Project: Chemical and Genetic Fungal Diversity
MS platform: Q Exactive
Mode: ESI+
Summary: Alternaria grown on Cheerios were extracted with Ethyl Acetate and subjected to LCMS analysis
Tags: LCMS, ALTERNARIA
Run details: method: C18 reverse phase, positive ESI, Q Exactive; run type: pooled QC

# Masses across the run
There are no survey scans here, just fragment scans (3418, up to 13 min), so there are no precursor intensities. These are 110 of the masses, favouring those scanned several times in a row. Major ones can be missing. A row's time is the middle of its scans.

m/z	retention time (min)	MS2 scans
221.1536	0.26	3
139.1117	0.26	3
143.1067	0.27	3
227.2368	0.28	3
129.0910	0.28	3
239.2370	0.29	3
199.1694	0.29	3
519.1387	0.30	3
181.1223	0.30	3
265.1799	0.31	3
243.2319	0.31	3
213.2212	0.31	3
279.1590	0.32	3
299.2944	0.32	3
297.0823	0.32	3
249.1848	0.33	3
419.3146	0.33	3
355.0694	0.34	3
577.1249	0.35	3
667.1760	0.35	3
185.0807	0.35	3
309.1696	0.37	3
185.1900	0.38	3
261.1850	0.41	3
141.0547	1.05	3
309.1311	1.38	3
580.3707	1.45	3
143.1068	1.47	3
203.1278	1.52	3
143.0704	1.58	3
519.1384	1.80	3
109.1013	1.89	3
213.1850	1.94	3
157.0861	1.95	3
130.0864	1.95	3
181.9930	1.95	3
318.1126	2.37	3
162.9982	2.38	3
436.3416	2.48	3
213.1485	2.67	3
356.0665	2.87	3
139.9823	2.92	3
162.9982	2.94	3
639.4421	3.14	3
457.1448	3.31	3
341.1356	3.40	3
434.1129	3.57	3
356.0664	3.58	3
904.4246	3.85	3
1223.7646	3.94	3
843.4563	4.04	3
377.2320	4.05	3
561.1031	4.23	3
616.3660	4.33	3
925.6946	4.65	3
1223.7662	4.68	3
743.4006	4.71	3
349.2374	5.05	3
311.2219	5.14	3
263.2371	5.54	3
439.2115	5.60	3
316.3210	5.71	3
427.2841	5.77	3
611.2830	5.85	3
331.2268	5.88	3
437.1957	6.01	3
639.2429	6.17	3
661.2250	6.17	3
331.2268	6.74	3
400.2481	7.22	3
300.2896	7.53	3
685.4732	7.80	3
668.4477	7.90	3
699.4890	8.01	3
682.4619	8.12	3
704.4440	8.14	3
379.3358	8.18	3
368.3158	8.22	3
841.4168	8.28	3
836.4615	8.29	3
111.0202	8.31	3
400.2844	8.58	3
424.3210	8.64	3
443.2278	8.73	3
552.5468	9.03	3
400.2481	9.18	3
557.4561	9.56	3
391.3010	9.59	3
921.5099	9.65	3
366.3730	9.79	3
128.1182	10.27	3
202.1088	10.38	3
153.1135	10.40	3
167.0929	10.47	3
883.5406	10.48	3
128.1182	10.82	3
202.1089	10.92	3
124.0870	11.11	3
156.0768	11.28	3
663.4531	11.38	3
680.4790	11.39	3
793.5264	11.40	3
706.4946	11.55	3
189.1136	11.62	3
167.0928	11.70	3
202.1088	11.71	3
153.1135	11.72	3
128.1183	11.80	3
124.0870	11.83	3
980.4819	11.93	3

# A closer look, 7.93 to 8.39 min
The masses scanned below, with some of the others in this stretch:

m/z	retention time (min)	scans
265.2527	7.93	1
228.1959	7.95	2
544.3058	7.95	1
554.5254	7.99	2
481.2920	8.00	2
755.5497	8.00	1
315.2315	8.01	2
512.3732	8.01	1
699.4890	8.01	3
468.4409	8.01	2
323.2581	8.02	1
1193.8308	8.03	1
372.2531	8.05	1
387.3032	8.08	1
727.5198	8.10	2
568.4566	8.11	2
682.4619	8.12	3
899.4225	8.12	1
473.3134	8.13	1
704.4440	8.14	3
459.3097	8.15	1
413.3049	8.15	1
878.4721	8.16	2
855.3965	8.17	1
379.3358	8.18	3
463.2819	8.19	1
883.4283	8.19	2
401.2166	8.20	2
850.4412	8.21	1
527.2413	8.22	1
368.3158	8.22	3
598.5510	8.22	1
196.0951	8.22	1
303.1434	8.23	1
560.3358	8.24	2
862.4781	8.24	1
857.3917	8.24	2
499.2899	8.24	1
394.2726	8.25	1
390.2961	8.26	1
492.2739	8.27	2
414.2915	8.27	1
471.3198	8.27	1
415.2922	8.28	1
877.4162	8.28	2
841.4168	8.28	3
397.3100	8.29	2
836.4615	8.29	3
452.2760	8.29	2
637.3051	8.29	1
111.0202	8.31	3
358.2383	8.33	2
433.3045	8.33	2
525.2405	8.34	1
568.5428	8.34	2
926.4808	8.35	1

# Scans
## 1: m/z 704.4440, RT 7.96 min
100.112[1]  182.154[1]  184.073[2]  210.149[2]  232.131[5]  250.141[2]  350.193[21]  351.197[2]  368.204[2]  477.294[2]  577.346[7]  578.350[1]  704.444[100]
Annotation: Neutral formula C36H63N3O9 ([M+Na]+); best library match Enniatin A, SMILES CCC(C)C1C(=O)OC(C(C)C)C(=O)N(C)C(C(C)CC)C(=O)OC(C(C)C)C(=O)N(C)C(C(C)CC)C(=O)OC(C(C)C)C(=O)N1C. No standard was run, so an isomer is possible. (Organic acids and derivatives > Peptidomimetics).
Fragment ions:
- 704.444 = C36H63N3NaO9+ (precursor)
- 577.346 = C29H50N2NaO8+
- 477.294 = C24H42N2NaO6+
- 250.141 = C12H21NNaO3+
- 232.131 = C12H19NNaO2+
- 210.149 = C12H20NO2+
- 182.154 = C11H20NO+
- 100.112 = C6H14N+

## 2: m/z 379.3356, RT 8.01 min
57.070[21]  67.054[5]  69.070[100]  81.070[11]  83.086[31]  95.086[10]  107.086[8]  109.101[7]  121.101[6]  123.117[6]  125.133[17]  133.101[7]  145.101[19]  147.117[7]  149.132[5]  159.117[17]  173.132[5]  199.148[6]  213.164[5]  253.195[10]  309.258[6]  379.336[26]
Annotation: Ion formula C28H43+; adduct and structure open. Likely class: Steroids and steroid derivatives.
Fragment ions:
- 379.336 = C28H43+ (precursor)
- 309.258 = C23H33+
- 253.195 = C19H25+
- 213.164 = C16H21+
- 199.148 = C15H19+
- 173.132 = C13H17+
- 159.117 = C12H15+
- 149.132 = C11H17+
- 147.117 = C11H15+
- 145.101 = C11H13+
- 133.101 = C10H13+
- 125.133 = C9H17+
- 123.117 = C9H15+
- 109.101 = C8H13+
- 107.086 = C8H11+
- 95.086 = C7H11+
- 83.086 = C6H11+
- 81.070 = C6H9+
- 69.070 = C5H9+
- 67.054 = C5H7+
- 57.070 = C4H9+
Ranked candidates:
- 0.26 Ergosterol, CC(C)C(C)C=CC(C)C1CCC2C3=CC=C4CC(O)CCC4(C)C3CCC21C as [M+H-H2O]+
- 0.08 CC(C)C(C)C=CC(C)C1CCC2C3C(O)C=C4CC(O)CCC4(C)C3CCC12C as [M+H-2H2O]+
- 0.04 CC1=C(C=CC2=CCCC3(C)C2CCC3C(C)C=CC(C)C(C)C)CC(O)CC1 as [M+H-H2O]+
- 0.03 ergosta-7,22-diene-3beta,6beta-diol, CC(C)C(C)C=CC(C)C1CCC2C3=CC(O)C4CC(O)CCC4(C)C3CCC21C as [M+H-2H2O]+
- 0.59 other

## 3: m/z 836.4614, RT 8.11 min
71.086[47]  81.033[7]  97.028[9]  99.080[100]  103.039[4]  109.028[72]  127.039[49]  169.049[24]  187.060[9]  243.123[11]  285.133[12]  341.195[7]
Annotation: Low-mass fragments fit 127.039 C6H7O3+, 109.028 C6H5O2+, 99.080 C6H11O+, 97.028 C5H5O2+, 81.033 C5H5O+, 71.086 C5H11+.

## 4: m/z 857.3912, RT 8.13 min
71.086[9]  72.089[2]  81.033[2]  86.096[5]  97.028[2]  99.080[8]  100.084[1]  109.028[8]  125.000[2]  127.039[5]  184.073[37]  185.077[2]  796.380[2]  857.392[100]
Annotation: Low-mass fragments fit 127.039 C6H7O3+, 109.028 C6H5O2+, 99.080 C6H11O+, 86.096 C5H12N+, 81.033 C5H5O+, 71.086 C5H11+.

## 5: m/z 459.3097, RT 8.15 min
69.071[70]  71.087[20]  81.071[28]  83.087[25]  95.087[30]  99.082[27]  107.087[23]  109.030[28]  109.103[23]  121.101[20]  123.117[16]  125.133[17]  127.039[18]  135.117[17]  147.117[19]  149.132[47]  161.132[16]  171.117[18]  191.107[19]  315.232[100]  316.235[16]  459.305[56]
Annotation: Low-mass fragments fit 171.117 C13H15+, 161.132 C12H17+, 149.132 C11H17+, 147.117 C11H15+, 135.117 C10H15+, 127.039 C6H7O3+, 125.133 C9H17+, 123.117 C9H15+.

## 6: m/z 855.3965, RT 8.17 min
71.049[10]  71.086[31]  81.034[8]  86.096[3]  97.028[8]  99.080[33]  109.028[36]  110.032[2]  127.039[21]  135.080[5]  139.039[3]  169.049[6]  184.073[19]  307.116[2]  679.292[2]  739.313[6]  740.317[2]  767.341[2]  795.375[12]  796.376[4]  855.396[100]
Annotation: Precursor loses C2H4O2 to 795.375. Low-mass fragments fit 169.049 C8H9O4+, 139.039 C7H7O3+, 135.080 C9H11O+, 127.039 C6H7O3+, 109.028 C6H5O2+, 99.080 C6H11O+, 97.028 C5H5O2+, 86.096 C5H12N+, 81.034 C5H5O+, 71.086 C5H11+, 71.049 C4H7O+.

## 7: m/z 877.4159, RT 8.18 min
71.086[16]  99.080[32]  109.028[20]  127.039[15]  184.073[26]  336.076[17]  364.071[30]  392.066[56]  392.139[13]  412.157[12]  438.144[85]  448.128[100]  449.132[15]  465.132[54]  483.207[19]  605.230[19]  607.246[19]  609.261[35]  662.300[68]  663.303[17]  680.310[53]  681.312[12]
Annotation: Low-mass fragments fit 127.039 C6H7O3+, 109.028 C6H5O2+, 99.080 C6H11O+, 71.086 C5H11+.

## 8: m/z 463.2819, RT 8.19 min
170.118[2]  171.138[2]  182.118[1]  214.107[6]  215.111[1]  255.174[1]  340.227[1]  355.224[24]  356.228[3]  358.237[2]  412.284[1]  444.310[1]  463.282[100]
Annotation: Ion formula probably C28H40NaO4+. Likely class: Prenol lipids.
Fragment ions:
- 463.282 = C28H40NaO4+ (precursor)
- 355.224 = C21H32NaO3+
- 255.174 = C18H23O+
- 171.138 = C10H19O2+
Ranked candidates for C28H40O4 [M+Na]+:
- 0.38 Jiangxienone, CC(C)C(C)C=CC(C)C1CCC2C(=CC(=O)OC3(C)CCC=CC3=O)C(=O)CCC21C
- 0.04 CC(C)C(C)CCC(C)C1C=CC2C(=CC(=O)OC3(C)CCC=CC3=O)C(=O)CCC21C (in silico)
- 0.58 other

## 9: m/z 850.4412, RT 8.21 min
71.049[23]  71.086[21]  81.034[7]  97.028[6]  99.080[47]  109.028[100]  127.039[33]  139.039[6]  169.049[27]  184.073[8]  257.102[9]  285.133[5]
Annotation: Low-mass fragments fit 169.049 C8H9O4+, 139.039 C7H7O3+, 127.039 C6H7O3+, 109.028 C6H5O2+, 99.080 C6H11O+, 97.028 C5H5O2+, 81.034 C5H5O+, 71.086 C5H11+, 71.049 C4H7O+.

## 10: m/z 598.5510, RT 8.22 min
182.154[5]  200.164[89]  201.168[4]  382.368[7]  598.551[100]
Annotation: Ion formula probably C35H72N3O4+.
Fragment ions:
- 598.551 = C35H72N3O4+ (precursor)
- 382.368 = C24H48NO2+
- 200.164 = C11H22NO2+
- 182.154 = C11H20NO+

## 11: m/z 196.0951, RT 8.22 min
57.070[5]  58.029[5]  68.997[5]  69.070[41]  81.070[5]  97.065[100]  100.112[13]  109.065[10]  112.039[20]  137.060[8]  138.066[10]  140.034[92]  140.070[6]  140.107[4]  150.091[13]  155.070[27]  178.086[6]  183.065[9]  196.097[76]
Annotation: C10H14NO3+; most likely C10H13NO3 as [M+H]+. No structure assigned.
Fragment ions:
- 196.097 = C10H14NO3+ (precursor)
- 178.086 = C10H12NO2+
- 155.070 = C8H11O3+
- 150.091 = C9H12NO+
- 140.107 = C8H14NO+
- 140.070 = C7H10NO2+
- 140.034 = C6H6NO3+
- 137.060 = C8H9O2+
- 112.039 = C5H6NO2+
- 109.065 = C7H9O+
- 97.065 = C6H9O+
- 81.070 = C6H9+
- 69.070 = C5H9+
- 68.997 = C3HO2+
- 58.029 = C2H4NO+
- 57.070 = C4H9+

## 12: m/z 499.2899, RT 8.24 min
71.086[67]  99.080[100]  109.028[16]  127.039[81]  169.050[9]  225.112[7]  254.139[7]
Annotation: Ion formula probably C26H43O9+.
Fragment ions:
- 225.112 = C12H17O4+
- 169.050 = C8H9O4+
- 127.039 = C6H7O3+
- 109.028 = C6H5O2+
- 99.080 = C6H11O+
- 71.086 = C5H11+
Ranked candidates for C26H44O10 [M+H-H2O]+:
- 0.20 CCC(C)CC(=O)OC1C(O)OC(COC(C)=O)C(OC(=O)CC(C)CC)C1OC(=O)CC(C)CC
- 0.10 CCCCCC(=O)OC1C(O)OC(COC(C)=O)C(OC(=O)CCCCC)C1OC(=O)CCCCC
- 0.70 other

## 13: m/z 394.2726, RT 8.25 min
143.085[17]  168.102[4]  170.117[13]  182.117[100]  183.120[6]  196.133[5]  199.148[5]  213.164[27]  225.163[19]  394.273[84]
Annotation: Ion formula probably C26H36NO2+.
Fragment ions:
- 394.273 = C26H36NO2+ (precursor)
- 225.163 = C17H21+
- 213.164 = C16H21+
- 199.148 = C15H19+
- 196.133 = C11H18NO2+
- 182.117 = C10H16NO2+
- 170.117 = C9H16NO2+
- 168.102 = C9H14NO2+
- 143.085 = C11H11+

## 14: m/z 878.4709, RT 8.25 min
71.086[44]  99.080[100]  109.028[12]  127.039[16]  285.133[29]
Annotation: C42H72NO18+; most likely C42H68O18 as [M+NH4]+. No structure assigned.
Fragment ions:
- 285.133 = C14H21O6+
- 127.039 = C6H7O3+
- 109.028 = C6H5O2+
- 99.080 = C6H11O+
- 71.086 = C5H11+

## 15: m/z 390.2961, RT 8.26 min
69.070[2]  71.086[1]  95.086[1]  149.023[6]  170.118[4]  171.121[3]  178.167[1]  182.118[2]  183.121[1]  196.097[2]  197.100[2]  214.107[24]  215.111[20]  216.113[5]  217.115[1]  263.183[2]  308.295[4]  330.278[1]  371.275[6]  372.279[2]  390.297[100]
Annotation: Low-mass fragments fit 170.118 C9H16NO2+, 95.086 C7H11+, 69.070 C5H9+.

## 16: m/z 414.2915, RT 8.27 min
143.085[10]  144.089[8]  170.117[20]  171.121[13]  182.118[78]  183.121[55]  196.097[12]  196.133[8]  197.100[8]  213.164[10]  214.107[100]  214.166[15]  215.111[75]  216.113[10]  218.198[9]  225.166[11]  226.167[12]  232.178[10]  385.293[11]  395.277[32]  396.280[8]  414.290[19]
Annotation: Low-mass fragments fit 170.117 C9H16NO2+, 143.085 C11H11+.

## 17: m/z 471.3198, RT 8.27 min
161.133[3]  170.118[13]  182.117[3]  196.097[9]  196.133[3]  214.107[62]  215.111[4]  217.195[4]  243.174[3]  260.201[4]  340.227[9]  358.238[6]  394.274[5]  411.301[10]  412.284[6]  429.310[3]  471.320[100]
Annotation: Low-mass fragments fit 170.118 C9H16NO2+, 161.133 C12H17+.

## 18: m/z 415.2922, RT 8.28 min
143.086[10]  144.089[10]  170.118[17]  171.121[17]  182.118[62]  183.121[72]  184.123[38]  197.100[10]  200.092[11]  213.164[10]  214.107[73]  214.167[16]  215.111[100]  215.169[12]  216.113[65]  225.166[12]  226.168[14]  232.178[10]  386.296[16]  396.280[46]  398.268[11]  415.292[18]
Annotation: Low-mass fragments fit 170.118 C9H16NO2+, 143.086 C11H11+.

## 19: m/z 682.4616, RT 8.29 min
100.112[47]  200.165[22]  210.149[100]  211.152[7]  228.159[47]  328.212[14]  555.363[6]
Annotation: This mass peaks at the same time as that of scan 1, and the two masses fit one molecule, C36H63N3O9, as [M+Na]+ there and [M+H]+ here. Neutral formula C36H63N3O9 ([M+H]+); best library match Enniatin A, SMILES O=C1C(C(C)C)OC(=O)C(C(C)CC)N(C)C(=O)C(C(C)C)OC(=O)C(C(C)CC)N(C)C(=O)C(C(C)C)OC(=O)C(C(C)CC)N1C. No standard was run, so an isomer is possible.
Fragment ions:
- 555.363 = C29H51N2O8+
- 328.212 = C17H30NO5+
- 228.159 = C12H22NO3+
- 210.149 = C12H20NO2+
- 200.165 = C11H22NO2+
- 100.112 = C6H14N+

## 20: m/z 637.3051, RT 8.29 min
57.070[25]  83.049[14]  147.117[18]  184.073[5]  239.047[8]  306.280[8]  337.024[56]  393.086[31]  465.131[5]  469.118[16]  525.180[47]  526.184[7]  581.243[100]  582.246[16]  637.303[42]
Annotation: Ion formula probably C33H51O8P2+.
Fragment ions:
- 637.303 = C33H51O8P2+ (precursor)
- 581.243 = C29H43O8P2+
- 525.180 = C25H35O8P2+
- 469.118 = C21H27O8P2+
- 393.086 = C15H23O8P2+
- 337.024 = C11H15O8P2+
- 239.047 = C11H12O4P+
- 147.117 = C11H15+
- 83.049 = C5H7O+
- 57.070 = C4H9+
Ranked candidates for C33H50O8P2 [M+H]+:
- 0.47 CC(C)(C)c1ccc(OP2(=O)OCC3(CO2)COP(=O)(Oc2ccc(C(C)(C)C)cc2C(C)(C)C)OC3)c(C(C)(C)C)c1
- 0.53 other

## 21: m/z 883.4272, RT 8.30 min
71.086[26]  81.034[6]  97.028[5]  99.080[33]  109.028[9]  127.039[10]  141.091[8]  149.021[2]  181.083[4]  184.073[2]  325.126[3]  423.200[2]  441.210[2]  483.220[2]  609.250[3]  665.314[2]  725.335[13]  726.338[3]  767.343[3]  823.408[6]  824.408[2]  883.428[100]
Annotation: Comes out with scan 14, and together they fit one molecule, C42H68O18, as [M+NH4]+ there and [M+Na]+ here. That would make the ion C42H68NaO18+.
Fragment ions:
- 883.428 = C42H68NaO18+ (precursor)
- 823.408 = C40H64NaO16+
- 725.335 = C34H54NaO15+
- 665.314 = C32H50NaO13+
- 609.250 = C28H42NaO13+
- 483.220 = C22H36NaO10+
- 441.210 = C20H34NaO9+
- 423.200 = C20H32NaO8+
- 325.126 = C14H22NaO7+
- 181.083 = C8H14NaO3+
- 149.021 = C6H6NaO3+
- 141.091 = C8H13O2+
- 127.039 = C6H7O3+
- 109.028 = C6H5O2+
- 99.080 = C6H11O+
- 97.028 = C5H5O2+
- 81.034 = C5H5O+
- 71.086 = C5H11+

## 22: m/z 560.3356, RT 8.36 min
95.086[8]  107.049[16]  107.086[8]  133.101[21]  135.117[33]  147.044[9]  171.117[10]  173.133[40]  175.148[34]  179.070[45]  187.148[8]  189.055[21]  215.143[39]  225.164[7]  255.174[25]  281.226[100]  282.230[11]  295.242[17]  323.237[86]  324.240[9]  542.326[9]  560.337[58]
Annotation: Ion formula probably C35H46NO5+. A better scan would help confirm this.
Fragment ions:
- 560.337 = C35H46NO5+ (precursor)
- 542.326 = C35H44NO4+
- 323.237 = C23H31O+
- 295.242 = C22H31+
- 281.226 = C21H29+
- 255.174 = C18H23O+
- 225.164 = C17H21+
- 215.143 = C15H19O+
- 189.055 = C11H9O3+
- 187.148 = C14H19+
- 179.070 = C10H11O3+
- 175.148 = C13H19+
- 173.133 = C13H17+
- 171.117 = C13H15+
- 147.044 = C9H7O2+
- 135.117 = C10H15+
- 133.101 = C10H13+
- 107.086 = C8H11+
- 107.049 = C7H7O+
- 95.086 = C7H11+

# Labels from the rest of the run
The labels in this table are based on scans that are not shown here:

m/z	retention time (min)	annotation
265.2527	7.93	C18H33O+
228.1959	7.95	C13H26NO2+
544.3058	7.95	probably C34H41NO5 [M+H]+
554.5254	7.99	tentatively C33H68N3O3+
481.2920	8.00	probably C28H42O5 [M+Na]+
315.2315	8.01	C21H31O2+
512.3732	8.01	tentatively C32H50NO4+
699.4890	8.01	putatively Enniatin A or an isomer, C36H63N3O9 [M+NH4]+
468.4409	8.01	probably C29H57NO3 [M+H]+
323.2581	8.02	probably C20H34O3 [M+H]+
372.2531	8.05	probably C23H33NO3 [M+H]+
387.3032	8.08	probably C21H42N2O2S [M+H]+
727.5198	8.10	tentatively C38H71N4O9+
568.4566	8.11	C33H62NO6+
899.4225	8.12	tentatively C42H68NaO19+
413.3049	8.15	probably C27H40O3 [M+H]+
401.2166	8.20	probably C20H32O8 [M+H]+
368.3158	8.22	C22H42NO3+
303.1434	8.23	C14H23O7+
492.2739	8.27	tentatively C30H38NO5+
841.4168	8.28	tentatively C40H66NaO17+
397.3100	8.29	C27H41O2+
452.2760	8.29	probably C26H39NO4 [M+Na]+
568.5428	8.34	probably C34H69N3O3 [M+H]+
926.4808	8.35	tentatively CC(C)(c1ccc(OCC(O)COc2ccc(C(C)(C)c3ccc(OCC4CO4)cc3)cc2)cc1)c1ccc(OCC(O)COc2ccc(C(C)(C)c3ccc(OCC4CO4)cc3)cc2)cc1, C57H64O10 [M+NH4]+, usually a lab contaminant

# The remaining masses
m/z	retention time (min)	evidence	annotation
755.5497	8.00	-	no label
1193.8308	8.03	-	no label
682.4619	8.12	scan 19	putatively Enniatin A or an isomer, C36H63N3O9 [M+H]+
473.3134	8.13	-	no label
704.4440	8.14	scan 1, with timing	probably [M+Na]+ of the molecule that gives 682.4619 (putatively Enniatin A or an isomer)
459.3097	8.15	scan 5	no label
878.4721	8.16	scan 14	probably C42H68O18 [M+NH4]+
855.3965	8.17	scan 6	no label
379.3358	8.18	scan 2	C28H43+
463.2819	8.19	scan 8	tentatively C28H40NaO4+
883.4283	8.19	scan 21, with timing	probably [M+Na]+ of the molecule that gives 878.4721 (C42H68O18)
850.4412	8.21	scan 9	no label
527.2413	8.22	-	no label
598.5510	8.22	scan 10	tentatively C35H72N3O4+
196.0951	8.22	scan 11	probably C10H13NO3 [M+H]+
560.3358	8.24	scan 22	tentatively C35H46NO5+
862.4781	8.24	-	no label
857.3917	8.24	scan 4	no label
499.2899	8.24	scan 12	tentatively C26H43O9+
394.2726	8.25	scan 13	tentatively C26H36NO2+
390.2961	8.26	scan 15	no label
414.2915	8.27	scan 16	no label
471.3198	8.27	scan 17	no label
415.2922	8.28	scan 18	no label
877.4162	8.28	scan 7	no label
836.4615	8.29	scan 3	no label
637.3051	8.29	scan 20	tentatively C33H51O8P2+
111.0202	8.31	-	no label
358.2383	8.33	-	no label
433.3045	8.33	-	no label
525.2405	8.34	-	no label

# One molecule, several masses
- At 8.12 min, 2 masses probably come from one molecule, putatively Enniatin A or an isomer (C36H63N3O9): 682.4619 [M+H]+ and 704.4440 [M+Na]+.
- At 8.16 min, 2 masses probably come from one molecule, C42H68O18: 878.4721 [M+NH4]+ and 883.4283 [M+Na]+.